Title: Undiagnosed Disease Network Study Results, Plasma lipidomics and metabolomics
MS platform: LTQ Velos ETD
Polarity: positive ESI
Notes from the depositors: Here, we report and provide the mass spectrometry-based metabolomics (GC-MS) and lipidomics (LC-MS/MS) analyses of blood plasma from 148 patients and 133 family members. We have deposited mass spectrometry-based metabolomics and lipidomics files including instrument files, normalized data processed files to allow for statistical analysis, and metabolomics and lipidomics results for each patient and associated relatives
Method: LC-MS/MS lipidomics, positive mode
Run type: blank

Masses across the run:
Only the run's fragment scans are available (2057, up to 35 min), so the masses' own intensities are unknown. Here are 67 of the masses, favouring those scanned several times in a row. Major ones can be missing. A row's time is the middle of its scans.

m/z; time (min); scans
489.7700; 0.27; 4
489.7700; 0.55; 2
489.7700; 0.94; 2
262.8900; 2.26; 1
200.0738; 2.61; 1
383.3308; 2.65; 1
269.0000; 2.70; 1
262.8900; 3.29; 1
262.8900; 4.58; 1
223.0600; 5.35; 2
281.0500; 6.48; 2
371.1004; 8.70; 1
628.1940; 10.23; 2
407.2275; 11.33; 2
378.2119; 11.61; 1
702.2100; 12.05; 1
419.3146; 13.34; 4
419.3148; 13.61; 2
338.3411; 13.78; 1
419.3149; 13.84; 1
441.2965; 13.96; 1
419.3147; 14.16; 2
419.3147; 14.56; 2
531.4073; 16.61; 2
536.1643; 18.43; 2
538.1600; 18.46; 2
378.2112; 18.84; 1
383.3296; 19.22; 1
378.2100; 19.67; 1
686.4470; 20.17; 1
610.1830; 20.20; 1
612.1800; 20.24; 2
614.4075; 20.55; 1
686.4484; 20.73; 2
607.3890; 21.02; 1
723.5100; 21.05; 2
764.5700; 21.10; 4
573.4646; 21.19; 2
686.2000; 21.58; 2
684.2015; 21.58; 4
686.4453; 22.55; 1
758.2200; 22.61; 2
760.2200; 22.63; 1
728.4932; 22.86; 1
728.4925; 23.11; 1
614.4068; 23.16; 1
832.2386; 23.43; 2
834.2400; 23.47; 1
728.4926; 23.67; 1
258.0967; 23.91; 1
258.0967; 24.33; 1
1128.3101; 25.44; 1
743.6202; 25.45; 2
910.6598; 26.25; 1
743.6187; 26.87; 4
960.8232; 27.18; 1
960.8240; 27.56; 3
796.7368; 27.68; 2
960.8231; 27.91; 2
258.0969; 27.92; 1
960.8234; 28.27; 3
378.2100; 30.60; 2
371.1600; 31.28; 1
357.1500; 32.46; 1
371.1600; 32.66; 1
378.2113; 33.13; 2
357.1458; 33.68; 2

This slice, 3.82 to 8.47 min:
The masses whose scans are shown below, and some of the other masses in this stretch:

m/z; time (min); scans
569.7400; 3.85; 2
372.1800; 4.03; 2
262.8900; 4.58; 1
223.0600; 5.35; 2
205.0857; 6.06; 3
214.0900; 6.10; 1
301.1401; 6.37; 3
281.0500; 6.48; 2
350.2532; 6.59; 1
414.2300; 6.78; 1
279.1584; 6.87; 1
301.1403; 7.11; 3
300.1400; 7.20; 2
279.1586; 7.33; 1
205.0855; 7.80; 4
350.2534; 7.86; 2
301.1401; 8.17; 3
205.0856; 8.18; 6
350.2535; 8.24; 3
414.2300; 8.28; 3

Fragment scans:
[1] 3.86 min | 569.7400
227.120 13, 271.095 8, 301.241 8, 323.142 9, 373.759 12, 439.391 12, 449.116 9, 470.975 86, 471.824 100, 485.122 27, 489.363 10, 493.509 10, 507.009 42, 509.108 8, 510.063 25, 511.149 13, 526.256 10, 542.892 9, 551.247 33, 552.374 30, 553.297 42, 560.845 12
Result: Likely inorganic or metal-containing ion. A better scan would help confirm this. Estimated probability 0.78.

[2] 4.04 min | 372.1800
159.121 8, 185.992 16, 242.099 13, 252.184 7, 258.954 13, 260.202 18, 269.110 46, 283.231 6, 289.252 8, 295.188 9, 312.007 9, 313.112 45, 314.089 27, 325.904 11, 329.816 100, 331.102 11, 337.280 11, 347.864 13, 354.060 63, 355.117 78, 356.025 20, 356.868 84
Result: Best ion formula, uncertain: C21H26NO5+. Some main peaks are unassigned, so the spectrum may be mixed.

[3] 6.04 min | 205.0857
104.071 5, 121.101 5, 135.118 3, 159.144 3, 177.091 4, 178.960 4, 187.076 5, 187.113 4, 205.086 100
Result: Best ion formula, uncertain: C12H13O3+.

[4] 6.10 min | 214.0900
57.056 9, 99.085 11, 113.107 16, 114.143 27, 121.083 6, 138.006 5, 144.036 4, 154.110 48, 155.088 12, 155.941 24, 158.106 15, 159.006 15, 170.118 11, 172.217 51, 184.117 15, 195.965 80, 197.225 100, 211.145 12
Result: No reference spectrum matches. No confident formula.

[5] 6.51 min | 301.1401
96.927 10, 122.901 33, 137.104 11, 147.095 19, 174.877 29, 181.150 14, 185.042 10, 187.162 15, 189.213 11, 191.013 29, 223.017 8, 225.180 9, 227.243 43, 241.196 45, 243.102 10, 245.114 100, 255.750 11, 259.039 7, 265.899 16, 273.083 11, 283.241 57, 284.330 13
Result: Best ion formula, uncertain: C16H22NaO4+.

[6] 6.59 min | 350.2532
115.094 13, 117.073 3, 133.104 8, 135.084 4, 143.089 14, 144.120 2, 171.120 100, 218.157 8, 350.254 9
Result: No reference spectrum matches. Ranked ion formulas (unconfirmed): C21H36NOS+, score 0.33.

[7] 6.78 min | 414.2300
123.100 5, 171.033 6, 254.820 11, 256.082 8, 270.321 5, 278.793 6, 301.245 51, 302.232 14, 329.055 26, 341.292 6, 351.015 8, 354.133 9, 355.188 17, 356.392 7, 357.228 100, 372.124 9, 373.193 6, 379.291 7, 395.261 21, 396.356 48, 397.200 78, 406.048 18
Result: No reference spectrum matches. Ranked ion formulas (unconfirmed): C19H37NNaO5S+, score 0.96. The first would be C19H37NO5S as [M+Na]+. Assuming C19H37NNaO5S+: fragment formulas: 397.200 C19H34NaO5S+, 302.232 C16H32NO4+, 171.033 C4H11O5S+.

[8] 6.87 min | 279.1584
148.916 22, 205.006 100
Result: The ion is C16H23O4+. A better scan would help confirm this. Some main peaks are unassigned, so the spectrum may be mixed.

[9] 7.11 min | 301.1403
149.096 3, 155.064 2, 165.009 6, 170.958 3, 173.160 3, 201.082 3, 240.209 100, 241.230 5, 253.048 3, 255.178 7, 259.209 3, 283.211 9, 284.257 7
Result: The ion is C16H22NaO4+. Another ion of the same compound would help confirm this.

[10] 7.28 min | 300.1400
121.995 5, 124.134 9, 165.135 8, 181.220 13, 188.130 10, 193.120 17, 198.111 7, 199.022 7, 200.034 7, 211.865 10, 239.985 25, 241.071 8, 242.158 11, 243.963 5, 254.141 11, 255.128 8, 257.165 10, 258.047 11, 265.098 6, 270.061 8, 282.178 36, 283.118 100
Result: Best ion formula, uncertain: C10H18N7O4+.

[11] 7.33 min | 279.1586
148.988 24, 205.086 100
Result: C16H23O4+; most likely C16H22O4 as [M+H]+. No structure assigned. Estimated probability 0.79.
Annotated peaks:
- 205.086 C12H13O3+ (loss of C4H10O)

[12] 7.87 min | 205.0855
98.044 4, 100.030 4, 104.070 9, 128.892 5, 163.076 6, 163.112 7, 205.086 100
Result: Best ion formula, uncertain: C12H13O3+. A better scan would help confirm this.

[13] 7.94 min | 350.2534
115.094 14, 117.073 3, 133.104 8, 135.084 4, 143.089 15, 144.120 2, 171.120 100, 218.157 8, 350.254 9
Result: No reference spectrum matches. Ranked ion formulas (unconfirmed): C18H40NOS2+, score 0.12.

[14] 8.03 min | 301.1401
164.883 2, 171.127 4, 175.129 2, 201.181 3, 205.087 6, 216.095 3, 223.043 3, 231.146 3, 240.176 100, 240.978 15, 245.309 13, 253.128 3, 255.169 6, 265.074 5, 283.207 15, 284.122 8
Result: The ion is C16H22NaO4+. Another ion of the same compound would help confirm this.

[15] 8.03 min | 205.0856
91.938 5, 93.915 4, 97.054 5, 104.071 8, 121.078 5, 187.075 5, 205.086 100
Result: Best ion formula, uncertain: C12H13O3+. A better scan would help confirm this.

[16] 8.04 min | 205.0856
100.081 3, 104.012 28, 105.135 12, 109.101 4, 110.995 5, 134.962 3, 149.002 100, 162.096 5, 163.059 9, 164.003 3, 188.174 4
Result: Best ion formula, uncertain: C12H13O3+. A better scan would help confirm this. Some main peaks are unassigned, so the spectrum may be mixed.

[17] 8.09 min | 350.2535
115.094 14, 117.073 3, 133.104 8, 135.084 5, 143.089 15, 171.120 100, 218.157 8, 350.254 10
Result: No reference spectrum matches. Ranked ion formulas (unconfirmed): C18H40NOS2+, score 0.14.

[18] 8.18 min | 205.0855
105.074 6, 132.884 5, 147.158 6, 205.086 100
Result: Best ion formula, uncertain: C12H13O3+. A better scan would help confirm this.

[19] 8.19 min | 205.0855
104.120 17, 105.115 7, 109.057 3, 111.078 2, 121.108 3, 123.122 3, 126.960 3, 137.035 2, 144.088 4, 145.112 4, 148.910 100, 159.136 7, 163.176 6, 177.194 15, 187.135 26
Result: Best ion formula, uncertain: C12H13O3+. A better scan would help confirm this. Some main peaks are unassigned, so the spectrum may be mixed.

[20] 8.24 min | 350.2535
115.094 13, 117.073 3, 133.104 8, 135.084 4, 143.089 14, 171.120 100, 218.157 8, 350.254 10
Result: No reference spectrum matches. Ranked ion formulas (unconfirmed): C18H40NOS2+, score 0.14.

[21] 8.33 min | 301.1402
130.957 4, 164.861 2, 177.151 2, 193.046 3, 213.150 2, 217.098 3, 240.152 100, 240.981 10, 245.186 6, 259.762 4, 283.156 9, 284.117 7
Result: The ion is C16H22NaO4+. Another ion of the same compound would help confirm this.

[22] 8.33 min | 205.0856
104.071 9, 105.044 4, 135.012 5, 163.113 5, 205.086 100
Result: Best ion formula, uncertain: C12H13O3+. A better scan would help confirm this.

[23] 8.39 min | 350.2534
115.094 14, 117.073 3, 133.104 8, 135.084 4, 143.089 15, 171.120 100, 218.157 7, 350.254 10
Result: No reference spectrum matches. Ranked ion formulas (unconfirmed): C18H40NOS2+, score 0.12.

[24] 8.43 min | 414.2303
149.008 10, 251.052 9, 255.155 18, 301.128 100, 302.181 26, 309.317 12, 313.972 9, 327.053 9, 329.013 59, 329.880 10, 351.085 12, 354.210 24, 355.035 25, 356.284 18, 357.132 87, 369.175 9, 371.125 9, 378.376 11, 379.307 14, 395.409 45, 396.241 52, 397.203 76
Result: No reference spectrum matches. No confident formula. Precursor loses NH3 to 397.203, C2H4O2 to 354.210.

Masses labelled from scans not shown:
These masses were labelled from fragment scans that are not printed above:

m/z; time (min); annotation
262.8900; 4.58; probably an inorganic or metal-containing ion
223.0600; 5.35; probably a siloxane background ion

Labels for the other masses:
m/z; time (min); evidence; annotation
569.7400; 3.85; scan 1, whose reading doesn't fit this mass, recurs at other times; not assigned (perhaps background, or a peak's tail)
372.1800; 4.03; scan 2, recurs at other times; tentatively C21H26NO5+ (the spectrum may be mixed) (perhaps background, or a peak's tail)
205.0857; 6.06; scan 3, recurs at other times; tentatively C12H13O3+ (perhaps background, or a peak's tail)
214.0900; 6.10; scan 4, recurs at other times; not assigned (perhaps background, or a peak's tail)
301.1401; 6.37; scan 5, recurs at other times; tentatively C16H22NaO4+ (perhaps background, or a peak's tail)
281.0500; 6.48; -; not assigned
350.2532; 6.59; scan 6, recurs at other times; not assigned (perhaps background, or a peak's tail)
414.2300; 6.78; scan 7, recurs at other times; not assigned (perhaps background, or a peak's tail)
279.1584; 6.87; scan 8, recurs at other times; probably C16H23O4+ (the spectrum may be mixed) (perhaps background, or a peak's tail)
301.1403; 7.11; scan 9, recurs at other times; probably C16H22NaO4+ (perhaps background, or a peak's tail)
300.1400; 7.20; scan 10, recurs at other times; tentatively C10H18N7O4+ (perhaps background, or a peak's tail)
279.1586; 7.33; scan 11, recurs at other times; probably C16H22O4 [M+H]+ (perhaps background, or a peak's tail)
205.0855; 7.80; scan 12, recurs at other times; tentatively C12H13O3+ (perhaps background, or a peak's tail)
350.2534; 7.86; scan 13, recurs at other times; not assigned (perhaps background, or a peak's tail)
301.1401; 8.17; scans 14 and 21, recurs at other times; probably C16H22NaO4+ (perhaps background, or a peak's tail)
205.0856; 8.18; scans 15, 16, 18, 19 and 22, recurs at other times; tentatively C12H13O3+ (perhaps background, or a peak's tail)
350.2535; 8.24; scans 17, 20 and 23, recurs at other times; not assigned (perhaps background, or a peak's tail)
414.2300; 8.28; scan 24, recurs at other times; not assigned (perhaps background, or a peak's tail)